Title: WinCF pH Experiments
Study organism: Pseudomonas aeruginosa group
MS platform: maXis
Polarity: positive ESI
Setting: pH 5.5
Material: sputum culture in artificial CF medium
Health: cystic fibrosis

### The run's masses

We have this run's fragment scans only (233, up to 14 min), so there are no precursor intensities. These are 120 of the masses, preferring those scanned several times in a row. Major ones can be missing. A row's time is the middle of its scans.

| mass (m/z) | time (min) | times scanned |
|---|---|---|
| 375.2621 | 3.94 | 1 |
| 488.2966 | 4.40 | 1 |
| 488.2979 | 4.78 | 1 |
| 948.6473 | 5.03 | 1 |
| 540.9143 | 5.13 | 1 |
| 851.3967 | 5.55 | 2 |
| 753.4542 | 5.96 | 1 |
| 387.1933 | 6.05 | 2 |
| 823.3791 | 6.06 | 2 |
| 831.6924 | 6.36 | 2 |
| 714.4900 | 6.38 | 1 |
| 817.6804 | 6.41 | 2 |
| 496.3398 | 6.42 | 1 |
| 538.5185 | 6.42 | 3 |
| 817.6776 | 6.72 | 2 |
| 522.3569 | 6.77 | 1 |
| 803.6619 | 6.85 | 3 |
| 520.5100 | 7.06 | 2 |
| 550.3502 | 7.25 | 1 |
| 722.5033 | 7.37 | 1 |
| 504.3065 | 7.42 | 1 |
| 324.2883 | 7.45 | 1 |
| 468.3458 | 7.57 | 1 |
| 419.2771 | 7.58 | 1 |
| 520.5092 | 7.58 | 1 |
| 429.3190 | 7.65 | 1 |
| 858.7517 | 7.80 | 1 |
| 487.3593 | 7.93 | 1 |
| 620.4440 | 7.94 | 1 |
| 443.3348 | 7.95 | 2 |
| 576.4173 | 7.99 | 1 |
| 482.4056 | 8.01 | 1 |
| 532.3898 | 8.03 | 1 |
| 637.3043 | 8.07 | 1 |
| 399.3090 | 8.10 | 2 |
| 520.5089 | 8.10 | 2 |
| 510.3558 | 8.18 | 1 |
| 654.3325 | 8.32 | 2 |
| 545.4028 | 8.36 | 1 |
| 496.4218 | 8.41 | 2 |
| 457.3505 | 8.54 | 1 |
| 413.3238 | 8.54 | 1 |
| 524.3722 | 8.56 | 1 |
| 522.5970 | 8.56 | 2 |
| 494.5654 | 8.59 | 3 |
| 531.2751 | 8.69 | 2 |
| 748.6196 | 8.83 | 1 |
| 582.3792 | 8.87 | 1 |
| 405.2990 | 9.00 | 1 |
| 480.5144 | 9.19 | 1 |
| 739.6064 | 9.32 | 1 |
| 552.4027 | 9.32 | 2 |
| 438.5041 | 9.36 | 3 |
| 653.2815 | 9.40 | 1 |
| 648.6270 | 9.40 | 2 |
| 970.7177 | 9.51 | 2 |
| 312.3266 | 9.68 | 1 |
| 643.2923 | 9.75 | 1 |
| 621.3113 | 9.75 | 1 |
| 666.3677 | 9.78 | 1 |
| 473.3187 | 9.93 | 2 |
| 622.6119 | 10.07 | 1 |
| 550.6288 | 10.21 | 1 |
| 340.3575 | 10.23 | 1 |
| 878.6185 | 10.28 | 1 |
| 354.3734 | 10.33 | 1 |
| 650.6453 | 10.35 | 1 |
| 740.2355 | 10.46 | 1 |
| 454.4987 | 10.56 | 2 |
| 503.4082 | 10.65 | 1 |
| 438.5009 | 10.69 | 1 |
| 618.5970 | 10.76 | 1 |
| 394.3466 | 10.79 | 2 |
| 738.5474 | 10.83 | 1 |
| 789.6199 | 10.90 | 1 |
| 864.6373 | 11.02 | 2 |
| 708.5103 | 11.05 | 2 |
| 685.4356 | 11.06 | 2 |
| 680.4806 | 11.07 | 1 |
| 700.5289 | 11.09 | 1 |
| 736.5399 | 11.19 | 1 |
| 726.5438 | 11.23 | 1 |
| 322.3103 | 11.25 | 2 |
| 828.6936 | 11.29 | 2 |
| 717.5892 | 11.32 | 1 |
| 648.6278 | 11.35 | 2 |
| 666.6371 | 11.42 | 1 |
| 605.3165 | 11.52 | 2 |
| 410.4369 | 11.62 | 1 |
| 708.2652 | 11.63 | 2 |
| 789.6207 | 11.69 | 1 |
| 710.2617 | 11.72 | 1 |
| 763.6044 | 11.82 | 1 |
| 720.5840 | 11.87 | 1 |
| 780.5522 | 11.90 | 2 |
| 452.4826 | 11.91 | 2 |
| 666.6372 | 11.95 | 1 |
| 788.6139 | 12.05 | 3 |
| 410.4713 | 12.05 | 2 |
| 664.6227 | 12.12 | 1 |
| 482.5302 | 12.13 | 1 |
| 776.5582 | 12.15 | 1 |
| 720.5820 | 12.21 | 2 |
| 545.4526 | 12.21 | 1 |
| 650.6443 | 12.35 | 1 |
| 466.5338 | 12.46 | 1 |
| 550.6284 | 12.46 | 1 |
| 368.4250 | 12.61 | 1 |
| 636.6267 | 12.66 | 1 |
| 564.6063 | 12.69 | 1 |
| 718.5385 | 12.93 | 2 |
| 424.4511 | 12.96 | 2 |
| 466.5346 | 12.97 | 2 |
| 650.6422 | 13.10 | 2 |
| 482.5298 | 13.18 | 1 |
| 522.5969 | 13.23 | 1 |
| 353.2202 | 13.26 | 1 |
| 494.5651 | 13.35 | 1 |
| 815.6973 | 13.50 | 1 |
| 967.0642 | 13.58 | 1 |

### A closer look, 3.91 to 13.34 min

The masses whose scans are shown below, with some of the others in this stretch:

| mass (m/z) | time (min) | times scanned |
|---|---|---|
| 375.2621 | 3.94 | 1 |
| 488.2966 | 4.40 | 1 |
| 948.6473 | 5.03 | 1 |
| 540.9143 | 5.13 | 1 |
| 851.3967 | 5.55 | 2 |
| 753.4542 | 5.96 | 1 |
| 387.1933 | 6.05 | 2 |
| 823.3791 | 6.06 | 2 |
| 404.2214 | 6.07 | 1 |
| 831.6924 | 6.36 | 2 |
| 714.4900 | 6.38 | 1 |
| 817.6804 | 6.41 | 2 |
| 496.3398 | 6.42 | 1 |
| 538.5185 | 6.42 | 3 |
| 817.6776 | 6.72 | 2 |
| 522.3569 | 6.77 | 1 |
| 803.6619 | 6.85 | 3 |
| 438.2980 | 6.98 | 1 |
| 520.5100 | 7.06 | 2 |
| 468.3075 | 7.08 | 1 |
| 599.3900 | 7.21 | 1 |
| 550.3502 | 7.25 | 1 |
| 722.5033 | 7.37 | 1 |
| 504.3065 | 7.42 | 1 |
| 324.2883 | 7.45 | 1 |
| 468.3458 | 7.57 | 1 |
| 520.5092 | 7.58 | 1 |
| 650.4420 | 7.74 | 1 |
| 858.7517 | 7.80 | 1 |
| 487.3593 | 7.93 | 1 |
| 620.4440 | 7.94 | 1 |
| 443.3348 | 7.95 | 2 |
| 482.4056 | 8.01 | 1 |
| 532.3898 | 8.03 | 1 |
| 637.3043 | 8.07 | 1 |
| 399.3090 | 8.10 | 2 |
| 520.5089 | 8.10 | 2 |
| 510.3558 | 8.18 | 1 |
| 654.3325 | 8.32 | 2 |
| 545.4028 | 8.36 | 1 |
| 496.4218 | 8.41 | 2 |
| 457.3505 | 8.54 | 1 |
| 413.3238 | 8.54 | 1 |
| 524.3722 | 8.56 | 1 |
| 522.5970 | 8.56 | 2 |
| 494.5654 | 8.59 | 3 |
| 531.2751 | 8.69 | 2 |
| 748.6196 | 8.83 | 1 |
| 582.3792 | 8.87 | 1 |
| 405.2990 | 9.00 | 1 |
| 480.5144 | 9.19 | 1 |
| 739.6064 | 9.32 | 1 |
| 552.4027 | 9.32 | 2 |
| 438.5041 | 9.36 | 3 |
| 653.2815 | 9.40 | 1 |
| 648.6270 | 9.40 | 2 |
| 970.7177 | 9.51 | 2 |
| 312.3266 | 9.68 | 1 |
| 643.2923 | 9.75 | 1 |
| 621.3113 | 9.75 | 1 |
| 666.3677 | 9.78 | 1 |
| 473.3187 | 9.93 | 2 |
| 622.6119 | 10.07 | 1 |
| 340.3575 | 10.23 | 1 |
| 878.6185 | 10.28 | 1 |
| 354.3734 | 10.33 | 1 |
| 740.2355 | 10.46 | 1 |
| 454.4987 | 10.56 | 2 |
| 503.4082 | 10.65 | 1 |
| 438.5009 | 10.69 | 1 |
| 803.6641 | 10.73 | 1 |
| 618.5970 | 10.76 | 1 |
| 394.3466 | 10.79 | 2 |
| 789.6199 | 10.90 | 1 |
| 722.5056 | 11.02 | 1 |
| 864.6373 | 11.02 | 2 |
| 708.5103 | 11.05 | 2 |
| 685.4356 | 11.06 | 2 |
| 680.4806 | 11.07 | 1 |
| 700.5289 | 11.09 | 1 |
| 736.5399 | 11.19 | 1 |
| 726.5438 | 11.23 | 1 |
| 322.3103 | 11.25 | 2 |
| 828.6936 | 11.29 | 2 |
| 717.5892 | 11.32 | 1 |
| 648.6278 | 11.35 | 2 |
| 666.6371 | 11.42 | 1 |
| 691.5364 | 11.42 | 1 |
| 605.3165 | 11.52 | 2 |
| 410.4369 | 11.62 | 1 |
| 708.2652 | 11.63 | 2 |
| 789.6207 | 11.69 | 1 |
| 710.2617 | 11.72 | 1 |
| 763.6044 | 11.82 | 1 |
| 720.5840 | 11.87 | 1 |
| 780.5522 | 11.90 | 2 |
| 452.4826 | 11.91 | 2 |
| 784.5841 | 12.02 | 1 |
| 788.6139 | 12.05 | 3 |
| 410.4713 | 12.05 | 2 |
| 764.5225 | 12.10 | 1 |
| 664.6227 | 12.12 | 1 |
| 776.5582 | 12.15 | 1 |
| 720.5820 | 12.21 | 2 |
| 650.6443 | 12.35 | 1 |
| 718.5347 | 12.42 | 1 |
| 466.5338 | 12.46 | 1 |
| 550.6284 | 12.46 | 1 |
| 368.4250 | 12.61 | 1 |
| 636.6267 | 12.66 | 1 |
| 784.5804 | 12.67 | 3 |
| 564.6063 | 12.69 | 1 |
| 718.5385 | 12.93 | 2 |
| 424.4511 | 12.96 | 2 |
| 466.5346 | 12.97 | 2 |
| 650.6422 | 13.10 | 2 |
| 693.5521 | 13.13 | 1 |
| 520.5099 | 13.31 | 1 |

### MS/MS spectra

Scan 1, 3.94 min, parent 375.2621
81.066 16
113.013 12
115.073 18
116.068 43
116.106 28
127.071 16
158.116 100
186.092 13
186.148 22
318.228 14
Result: Formula: undetermined. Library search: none.

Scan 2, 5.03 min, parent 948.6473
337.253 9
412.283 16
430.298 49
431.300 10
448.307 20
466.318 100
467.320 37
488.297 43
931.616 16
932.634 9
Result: Ion formula C52H90N3O12+; adduct and structure open. Another ion of the same compound would help confirm this. (p = 0.91).
Peaks:
  337.253 = C24H33O+
  430.298 = C29H38N2O+•
  448.307 = C26H42NO5+
  466.318 = C26H44NO6+

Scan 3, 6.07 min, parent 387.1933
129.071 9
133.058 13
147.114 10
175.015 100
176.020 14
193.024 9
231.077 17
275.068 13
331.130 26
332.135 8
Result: Ion formula probably C21H27N2O5+. A better scan would help confirm this.

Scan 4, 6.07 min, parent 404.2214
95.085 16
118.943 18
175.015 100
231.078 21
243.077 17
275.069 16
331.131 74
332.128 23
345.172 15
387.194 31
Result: Precursor loses NH3 to 387.194. Low-mass fragments fit 95.085 C7H11+. Formula: undetermined. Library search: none.

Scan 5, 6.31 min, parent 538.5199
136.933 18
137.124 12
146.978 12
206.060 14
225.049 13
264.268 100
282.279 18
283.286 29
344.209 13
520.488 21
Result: Level 3: Cer 18:1;O2/16:0 | C34H67NO3 | [M+H]+.
Peaks:
  264.268 = C18H34N+
  282.279 = C18H36NO+

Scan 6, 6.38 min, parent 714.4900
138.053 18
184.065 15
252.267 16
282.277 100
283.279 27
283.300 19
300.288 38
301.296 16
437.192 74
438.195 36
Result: Formula: undetermined. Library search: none.

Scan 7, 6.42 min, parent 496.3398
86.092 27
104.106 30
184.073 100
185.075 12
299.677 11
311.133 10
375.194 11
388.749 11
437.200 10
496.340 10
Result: [M+H]+ of LPC 16:0, C24H50NO7P (rule-based lipid annotation).

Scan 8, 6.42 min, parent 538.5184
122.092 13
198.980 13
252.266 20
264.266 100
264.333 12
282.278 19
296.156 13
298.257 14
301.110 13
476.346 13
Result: [M+H]+ of Cer 18:1;O2/16:0, C34H67NO3 (rule-based lipid annotation). Double-bond positions are not determined.
Peaks:
  282.278 = C18H36NO+

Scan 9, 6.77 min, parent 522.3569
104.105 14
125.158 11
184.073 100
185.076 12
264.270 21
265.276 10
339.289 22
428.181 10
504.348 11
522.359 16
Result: lysophosphatidylcholine; LPC 18:1; C26H52NO7P; [M+H]+. The chain is known only by its carbons and double bonds.
Peaks:
  339.289 = C21H39O3+
  522.359 = precursor

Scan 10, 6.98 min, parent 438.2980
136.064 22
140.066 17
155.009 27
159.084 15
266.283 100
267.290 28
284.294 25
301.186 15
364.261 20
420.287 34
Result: Ion formula C21H45NO6P+; adduct and structure open. (p = 0.92).
Peaks:
  155.009 = C3H8O5P+
  266.283 = C18H36N+
  284.294 = C18H38NO+
  364.261 = C18H39NO4P+
  420.287 = C21H43NO5P+

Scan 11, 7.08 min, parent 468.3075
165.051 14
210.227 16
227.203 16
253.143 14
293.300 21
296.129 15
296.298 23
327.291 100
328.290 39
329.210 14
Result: [M+H]+ of LPE 17:0, C22H46NO7P (rule-based lipid annotation).
Peaks:
  253.143 = C14H21O4+
  327.291 = C20H39O3+
  329.210 = C14H34O6P+

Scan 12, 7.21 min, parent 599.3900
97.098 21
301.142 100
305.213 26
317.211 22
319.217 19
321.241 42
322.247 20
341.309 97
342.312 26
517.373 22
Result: Formula: undetermined. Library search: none.

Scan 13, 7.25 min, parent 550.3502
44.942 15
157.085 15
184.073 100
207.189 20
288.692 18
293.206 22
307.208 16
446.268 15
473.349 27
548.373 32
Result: Ion formula probably C27H53NO8P+.

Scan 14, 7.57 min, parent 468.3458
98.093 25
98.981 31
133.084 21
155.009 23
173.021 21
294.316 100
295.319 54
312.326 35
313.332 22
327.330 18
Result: Tentatively the lipid LPE O-18:0 (C23H50NO6P, [M+H]+).

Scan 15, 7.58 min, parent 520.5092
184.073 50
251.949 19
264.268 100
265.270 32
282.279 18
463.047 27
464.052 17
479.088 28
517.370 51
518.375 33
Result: Fragments are those of a ceramide. Mass fits Cer 18:1;O2/16:0, C34H67NO3, as [M+H-H2O]+. Double-bond positions are not determined.
Peaks:
  264.268 = C18H34N+
  282.279 = C18H36NO+

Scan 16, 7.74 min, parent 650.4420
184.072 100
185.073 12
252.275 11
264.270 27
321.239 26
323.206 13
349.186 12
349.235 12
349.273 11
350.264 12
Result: Tentatively the lipid PC 25:1;O (C33H64NO9P, [M+H]+). A better scan would help confirm this. (p = 0.68).
Peaks:
  264.270 = C18H34N+
  349.235 = C21H33O4+
  349.273 = C22H37O3+

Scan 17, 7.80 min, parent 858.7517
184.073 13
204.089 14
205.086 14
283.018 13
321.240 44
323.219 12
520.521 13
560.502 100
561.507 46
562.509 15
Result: Ion formula probably C54H100NO6+. (p = 0.66).
Peaks:
  205.086 = C12H13O3+
  560.502 = C36H66NO3+

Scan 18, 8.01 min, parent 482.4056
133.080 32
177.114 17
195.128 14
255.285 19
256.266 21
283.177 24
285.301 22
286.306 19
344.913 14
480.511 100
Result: Ion formula probably C25H56NO7+. The call may need more than this one scan. Much of the strong signal is not assigned to this ion.

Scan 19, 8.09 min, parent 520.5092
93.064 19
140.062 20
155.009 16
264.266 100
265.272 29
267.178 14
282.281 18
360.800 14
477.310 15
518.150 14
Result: The fragments point to ceramide: Cer 18:1;O2/16:0, C34H67NO3, [M+H-H2O]+.
Peaks:
  264.266 = C18H34N+

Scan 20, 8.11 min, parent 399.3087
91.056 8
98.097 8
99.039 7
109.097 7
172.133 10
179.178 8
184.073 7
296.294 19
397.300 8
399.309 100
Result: Low-mass fragments fit 172.133 C9H18NO2+, 98.097 C6H12N+. Formula: undetermined. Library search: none.

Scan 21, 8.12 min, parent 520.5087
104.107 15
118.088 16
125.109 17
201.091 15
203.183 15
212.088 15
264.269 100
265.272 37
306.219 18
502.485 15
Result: [M+H-H2O]+ of Cer 18:1;O2/16:0, C34H67NO3 (rule-based lipid annotation).
Peaks:
  264.269 = C18H34N+

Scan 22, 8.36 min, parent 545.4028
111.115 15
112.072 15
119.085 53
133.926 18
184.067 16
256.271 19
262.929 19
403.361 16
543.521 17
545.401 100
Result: Ion formula probably C28H58NaO8+. Another ion of the same compound would help confirm this.

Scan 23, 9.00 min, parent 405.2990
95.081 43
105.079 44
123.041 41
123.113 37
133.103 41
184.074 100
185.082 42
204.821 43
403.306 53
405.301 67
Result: Formula: undetermined. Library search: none.

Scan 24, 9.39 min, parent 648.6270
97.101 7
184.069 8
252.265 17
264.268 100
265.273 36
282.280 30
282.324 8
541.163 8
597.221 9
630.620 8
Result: Level 3: Cer 18:1;O2/24:1 | C42H81NO3 | [M+H]+.
Peaks:
  97.101 = C7H13+
  264.268 = C18H34N+
  282.280 = C18H36NO+
  630.620 = C42H80NO2+

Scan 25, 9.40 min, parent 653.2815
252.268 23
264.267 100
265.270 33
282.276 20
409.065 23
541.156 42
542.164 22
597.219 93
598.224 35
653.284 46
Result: Precursor loses C4H8 to 597.219. Formula: undetermined. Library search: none.

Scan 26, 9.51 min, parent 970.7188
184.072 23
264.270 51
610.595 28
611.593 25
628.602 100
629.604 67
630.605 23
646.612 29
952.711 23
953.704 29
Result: Likely formula C54H99NO13 ([M+H]+, ion C54H100NO13+). (p = 0.90). Class: Sphingolipids.
Peaks:
  264.270 = C18H34N+
  610.595 = C42H76NO+
  611.593 = C39H79O4+
  628.602 = C42H78NO2+
  629.604 = C39H81O5+
  646.612 = C42H80NO3+
  952.711 = C54H98NO12+

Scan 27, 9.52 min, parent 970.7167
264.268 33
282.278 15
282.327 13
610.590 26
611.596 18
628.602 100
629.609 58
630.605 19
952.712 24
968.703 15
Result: Likely formula C54H99NO13 ([M+H]+, ion C54H100NO13+). (p = 0.87). Class: Sphingolipids.
Peaks:
  264.268 = C18H34N+
  282.278 = C18H36NO+
  610.590 = C42H76NO+
  611.596 = C39H79O4+
  628.602 = C42H78NO2+
  629.609 = C39H81O5+
  952.712 = C54H98NO12+

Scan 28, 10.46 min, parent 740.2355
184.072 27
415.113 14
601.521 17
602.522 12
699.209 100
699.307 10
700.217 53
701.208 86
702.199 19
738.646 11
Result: Tentative formulas, best first: C40H38NO13+ 0.21. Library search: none.

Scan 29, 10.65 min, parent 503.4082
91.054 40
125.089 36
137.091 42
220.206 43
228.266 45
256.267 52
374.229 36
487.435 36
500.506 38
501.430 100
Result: Ion formula probably C32H55O4+. A better scan would help confirm this. Much of the strong signal is not assigned to this ion.

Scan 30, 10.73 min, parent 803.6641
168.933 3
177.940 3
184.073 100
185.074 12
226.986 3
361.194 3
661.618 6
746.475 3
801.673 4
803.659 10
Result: Tentatively the lipid SM 40:1;O3 (C45H91N2O7P, [M+H]+). (p = 0.64)

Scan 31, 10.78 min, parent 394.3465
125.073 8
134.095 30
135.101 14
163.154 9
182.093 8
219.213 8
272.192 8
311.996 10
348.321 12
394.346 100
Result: Ion formula probably C28H44N+. A better scan would help confirm this.

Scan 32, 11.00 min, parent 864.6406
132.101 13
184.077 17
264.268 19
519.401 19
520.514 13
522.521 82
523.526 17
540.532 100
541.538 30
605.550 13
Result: Likely formula C46H89NO13 ([M+H]+, ion C46H90NO13+). (p = 0.96). Class: Sphingolipids.
Peaks:
  132.101 = C6H14NO2+
  264.268 = C18H34N+
  522.521 = C34H68NO2+
  540.532 = C34H70NO3+
  605.550 = C39H73O4+

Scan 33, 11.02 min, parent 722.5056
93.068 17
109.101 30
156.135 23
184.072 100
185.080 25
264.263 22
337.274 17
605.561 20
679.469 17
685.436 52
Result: Ion formula probably C39H74NNaO7P+. Another ion of the same compound would help confirm this.

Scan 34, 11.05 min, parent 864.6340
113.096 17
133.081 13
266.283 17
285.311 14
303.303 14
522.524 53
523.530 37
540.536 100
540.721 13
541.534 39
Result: Ion formula probably C46H90NO13+. A better scan would help confirm this. (p = 0.90).
Peaks:
  113.096 = C7H13O+
  266.283 = C18H36N+
  303.303 = C22H39+
  522.524 = C34H68NO2+
  540.536 = C34H70NO3+

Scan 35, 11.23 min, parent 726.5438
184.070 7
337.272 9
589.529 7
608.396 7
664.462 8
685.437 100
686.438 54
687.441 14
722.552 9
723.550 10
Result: Ion formula probably C41H77NO7P+. Much of the strong signal is not assigned to this ion.

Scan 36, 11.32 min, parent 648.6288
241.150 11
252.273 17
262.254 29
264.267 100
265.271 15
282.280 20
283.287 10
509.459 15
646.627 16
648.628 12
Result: Lipid: Cer 18:1;O2/24:1 (C42H81NO3, [M+H]+).
Peaks:
  262.254 = C18H32N+
  264.267 = C18H34N+
  282.280 = C18H36NO+
  648.628 = precursor

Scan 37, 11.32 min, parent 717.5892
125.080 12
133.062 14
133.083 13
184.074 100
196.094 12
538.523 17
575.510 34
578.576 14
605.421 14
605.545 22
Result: Ion formula probably C40H82N2O6P+.

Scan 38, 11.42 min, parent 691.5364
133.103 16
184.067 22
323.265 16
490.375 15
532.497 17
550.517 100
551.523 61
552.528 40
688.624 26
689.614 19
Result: Precursor loses C2H8NO4P to 550.517. Formula: undetermined. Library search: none.

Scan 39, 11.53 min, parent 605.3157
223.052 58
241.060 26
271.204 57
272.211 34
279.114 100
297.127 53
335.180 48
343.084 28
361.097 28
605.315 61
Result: Formula: undetermined. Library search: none.

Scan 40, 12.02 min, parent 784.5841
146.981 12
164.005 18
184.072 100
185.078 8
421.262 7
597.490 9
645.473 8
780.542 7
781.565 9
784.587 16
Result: Likely formula C44H82NO8P ([M+H]+, ion C44H83NO8P+). (p = 0.81) Class: Glycerophospholipids.

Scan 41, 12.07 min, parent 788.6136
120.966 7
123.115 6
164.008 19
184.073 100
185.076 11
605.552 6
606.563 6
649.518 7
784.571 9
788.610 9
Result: Likely the lipid PC 36:1 (C44H86NO8P, [M+H]+). (p = 0.74).
Peaks:
  606.563 = C42H72NO+
  649.518 = C36H74O7P+
  788.610 = precursor

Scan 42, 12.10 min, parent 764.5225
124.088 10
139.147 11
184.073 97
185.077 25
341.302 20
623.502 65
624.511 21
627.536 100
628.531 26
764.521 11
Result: Ion formula probably C43H75NO8P+. (p = 0.81). Class: Glycerophospholipids.
Peaks:
  139.147 = C10H19+
  623.502 = C41H67O4+
  624.511 = C37H71NO4P+
  627.536 = C41H71O4+
  628.531 = C40H70NO4+
  764.521 = precursor

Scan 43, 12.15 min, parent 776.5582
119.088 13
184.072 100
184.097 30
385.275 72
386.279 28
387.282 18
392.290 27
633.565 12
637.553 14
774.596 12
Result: Ion formula probably C45H79NO7P+. (p = 0.81). Class: Glycerophospholipids.
Peaks:
  184.097 = C9H14NO3+
  385.275 = C25H37O3+
  392.290 = C20H43NO4P+
  637.553 = C43H73O3+

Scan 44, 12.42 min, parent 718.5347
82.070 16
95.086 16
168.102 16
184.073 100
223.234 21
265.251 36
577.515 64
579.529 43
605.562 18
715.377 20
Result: Ion formula probably C39H77NO8P+.

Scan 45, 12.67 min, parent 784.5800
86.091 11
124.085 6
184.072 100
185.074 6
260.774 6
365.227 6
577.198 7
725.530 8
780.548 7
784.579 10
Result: Tentatively the lipid PC 36:3 (C44H82NO8P, [M+H]+). (p = 0.57).
Peaks:
  365.227 = C28H29+
  784.579 = precursor

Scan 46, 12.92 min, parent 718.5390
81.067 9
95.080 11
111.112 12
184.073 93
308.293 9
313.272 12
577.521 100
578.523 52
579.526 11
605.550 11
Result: Ion formula C39H77NO8P+; adduct and structure open. (p = 0.99). Class: Glycerophospholipids.
Peaks:
  308.293 = C20H38NO+
  313.272 = C19H37O3+
  577.521 = C37H69O4+
  578.523 = C33H73NO4P+

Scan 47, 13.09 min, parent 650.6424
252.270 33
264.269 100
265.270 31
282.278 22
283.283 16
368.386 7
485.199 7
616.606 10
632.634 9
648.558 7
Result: Cer 18:1;O2/24:0, C42H83NO3, [M+H]+; ceramide by its class-specific fragments.
Peaks:
  264.269 = C18H34N+
  282.278 = C18H36NO+
  368.386 = C24H50NO+
  616.606 = C41H78NO2+
  632.634 = C42H82NO2+

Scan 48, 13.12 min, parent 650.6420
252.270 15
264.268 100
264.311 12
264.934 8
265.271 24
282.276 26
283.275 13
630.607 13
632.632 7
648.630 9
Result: Fragments are those of a ceramide. Mass fits Cer 18:1;O2/24:0, C42H83NO3, as [M+H]+. Double-bond positions are not determined.
Peaks:
  252.270 = C17H34N+
  264.268 = C18H34N+
  632.632 = C42H82NO2+

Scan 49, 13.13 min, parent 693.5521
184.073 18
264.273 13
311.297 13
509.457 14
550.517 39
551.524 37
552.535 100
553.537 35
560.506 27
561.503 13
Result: Precursor loses C2H8NO4P to 552.535. Formula: undetermined. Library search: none.

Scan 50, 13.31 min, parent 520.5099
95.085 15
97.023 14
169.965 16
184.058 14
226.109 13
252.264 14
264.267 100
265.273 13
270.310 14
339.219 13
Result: ceramide; Cer 18:1;O2/16:0; C34H67NO3; [M+H-H2O]+. Double-bond positions are not determined.
Peaks:
  95.085 = C7H11+
  264.267 = C18H34N+

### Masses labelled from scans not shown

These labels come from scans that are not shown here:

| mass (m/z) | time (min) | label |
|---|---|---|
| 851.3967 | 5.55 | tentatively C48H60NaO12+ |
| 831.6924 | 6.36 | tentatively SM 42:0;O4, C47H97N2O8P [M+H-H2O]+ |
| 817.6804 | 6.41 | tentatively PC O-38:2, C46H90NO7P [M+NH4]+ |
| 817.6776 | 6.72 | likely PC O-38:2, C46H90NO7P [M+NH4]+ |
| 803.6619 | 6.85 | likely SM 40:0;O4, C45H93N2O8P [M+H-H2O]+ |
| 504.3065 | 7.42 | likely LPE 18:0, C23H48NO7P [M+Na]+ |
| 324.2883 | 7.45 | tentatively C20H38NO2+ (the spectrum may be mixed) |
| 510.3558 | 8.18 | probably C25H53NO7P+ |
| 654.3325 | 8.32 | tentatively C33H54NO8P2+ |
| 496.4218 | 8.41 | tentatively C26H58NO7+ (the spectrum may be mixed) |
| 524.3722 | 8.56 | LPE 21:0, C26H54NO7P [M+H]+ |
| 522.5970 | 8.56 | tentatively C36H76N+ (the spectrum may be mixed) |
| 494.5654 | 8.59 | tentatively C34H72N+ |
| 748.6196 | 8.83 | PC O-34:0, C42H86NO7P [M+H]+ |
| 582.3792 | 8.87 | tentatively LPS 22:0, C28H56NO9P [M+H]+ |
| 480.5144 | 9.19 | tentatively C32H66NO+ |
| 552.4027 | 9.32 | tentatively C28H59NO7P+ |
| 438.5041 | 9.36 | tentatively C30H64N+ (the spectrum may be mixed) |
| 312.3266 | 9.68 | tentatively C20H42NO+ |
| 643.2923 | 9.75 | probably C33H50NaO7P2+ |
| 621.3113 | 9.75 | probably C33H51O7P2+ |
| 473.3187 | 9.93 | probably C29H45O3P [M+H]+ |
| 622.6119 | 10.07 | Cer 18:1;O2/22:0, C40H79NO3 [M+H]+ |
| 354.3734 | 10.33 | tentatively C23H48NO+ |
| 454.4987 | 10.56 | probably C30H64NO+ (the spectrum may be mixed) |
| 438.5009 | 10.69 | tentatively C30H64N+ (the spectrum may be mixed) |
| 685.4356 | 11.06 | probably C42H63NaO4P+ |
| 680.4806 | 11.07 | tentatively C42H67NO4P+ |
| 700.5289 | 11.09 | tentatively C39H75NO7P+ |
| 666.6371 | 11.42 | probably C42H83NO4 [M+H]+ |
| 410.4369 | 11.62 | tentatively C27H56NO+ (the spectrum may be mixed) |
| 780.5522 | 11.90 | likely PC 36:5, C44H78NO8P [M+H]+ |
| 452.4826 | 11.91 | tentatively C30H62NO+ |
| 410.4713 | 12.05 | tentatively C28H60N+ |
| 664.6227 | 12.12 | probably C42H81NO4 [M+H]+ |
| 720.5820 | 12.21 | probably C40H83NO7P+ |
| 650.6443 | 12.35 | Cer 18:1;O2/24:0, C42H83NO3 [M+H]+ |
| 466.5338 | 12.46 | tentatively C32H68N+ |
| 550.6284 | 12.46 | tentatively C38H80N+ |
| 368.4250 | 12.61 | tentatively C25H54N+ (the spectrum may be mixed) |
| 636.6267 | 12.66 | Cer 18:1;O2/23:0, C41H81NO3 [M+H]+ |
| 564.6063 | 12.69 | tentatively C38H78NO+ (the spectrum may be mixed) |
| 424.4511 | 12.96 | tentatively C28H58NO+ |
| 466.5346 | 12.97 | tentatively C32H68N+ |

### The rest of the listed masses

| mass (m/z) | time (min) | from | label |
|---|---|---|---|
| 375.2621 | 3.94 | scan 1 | not assigned |
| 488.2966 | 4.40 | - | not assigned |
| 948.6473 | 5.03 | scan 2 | probably C52H90N3O12+ |
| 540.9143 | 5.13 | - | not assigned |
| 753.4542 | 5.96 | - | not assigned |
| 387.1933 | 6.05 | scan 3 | tentatively C21H27N2O5+ |
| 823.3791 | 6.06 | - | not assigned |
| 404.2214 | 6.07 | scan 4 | not assigned |
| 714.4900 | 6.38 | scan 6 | not assigned |
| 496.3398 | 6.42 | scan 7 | LPC 16:0, C24H50NO7P [M+H]+ |
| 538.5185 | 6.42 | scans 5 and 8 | Cer 18:1;O2/16:0, C34H67NO3 [M+H]+ |
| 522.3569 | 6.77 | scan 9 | LPC 18:1, C26H52NO7P [M+H]+ |
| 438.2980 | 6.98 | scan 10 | C21H45NO6P+ |
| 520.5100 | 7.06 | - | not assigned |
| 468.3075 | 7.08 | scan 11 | LPE 17:0, C22H46NO7P [M+H]+ |
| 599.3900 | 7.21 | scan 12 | not assigned |
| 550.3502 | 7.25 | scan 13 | tentatively C27H53NO8P+ |
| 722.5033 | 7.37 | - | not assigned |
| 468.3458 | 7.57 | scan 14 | tentatively LPE O-18:0, C23H50NO6P [M+H]+ |
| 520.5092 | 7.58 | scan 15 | Cer 18:1;O2/16:0, C34H67NO3 [M+H-H2O]+ |
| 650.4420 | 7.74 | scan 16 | tentatively PC 25:1;O, C33H64NO9P [M+H]+ |
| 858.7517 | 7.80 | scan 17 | tentatively C54H100NO6+ |
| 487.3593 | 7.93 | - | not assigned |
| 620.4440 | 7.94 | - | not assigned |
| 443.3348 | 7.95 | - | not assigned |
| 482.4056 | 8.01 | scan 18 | tentatively C25H56NO7+ (the spectrum may be mixed) |
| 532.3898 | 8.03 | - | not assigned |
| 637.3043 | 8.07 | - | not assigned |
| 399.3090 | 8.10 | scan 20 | not assigned |
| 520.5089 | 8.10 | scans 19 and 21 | Cer 18:1;O2/16:0, C34H67NO3 [M+H-H2O]+ |
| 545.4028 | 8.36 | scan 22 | tentatively C28H58NaO8+ |
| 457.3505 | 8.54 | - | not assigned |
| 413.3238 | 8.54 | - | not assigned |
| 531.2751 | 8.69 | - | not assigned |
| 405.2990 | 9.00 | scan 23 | not assigned |
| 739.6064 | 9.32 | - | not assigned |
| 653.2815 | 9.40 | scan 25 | not assigned |
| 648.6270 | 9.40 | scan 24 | Cer 18:1;O2/24:1, C42H81NO3 [M+H]+ |
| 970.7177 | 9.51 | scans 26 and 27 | probably C54H99NO13 [M+H]+ |
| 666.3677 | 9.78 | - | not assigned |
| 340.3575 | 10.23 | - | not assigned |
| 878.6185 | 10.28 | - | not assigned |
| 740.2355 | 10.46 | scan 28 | not assigned |
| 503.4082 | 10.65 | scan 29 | tentatively C32H55O4+ (the spectrum may be mixed) |
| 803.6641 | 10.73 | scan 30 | tentatively SM 40:1;O3, C45H91N2O7P [M+H]+ |
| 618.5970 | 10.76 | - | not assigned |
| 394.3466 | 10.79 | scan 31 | tentatively C28H44N+ |
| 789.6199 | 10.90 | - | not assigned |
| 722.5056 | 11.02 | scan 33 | tentatively C39H74NNaO7P+ |
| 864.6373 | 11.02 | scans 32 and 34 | probably C46H89NO13 [M+H]+ |
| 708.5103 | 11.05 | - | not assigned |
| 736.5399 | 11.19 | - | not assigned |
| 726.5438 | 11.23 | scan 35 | tentatively C41H77NO7P+ (the spectrum may be mixed) |
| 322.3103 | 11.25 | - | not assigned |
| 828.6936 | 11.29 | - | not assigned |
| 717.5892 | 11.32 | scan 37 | tentatively C40H82N2O6P+ |
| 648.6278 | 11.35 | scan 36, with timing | Cer 18:1;O2/24:1, C42H81NO3 [M+H]+, though it may just be [M+H-H2O]+ of the molecule that gives 666.6371 (C42H83NO4) |
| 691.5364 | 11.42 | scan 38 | not assigned |
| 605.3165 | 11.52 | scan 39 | not assigned |
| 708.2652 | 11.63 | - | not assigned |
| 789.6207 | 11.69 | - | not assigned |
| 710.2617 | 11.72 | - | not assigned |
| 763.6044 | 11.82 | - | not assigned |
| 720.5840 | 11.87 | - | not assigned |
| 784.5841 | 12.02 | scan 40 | probably C44H82NO8P [M+H]+ |
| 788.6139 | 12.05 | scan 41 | likely PC 36:1, C44H86NO8P [M+H]+ |
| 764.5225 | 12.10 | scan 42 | tentatively C43H75NO8P+ |
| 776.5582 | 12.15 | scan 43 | tentatively C45H79NO7P+ |
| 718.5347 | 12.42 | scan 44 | tentatively C39H77NO8P+ |
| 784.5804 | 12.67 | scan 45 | tentatively PC 36:3, C44H82NO8P [M+H]+ |
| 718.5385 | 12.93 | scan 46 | C39H77NO8P+ |
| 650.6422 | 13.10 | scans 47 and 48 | Cer 18:1;O2/24:0, C42H83NO3 [M+H]+ |
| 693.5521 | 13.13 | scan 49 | not assigned |
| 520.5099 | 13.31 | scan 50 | Cer 18:1;O2/16:0, C34H67NO3 [M+H-H2O]+ |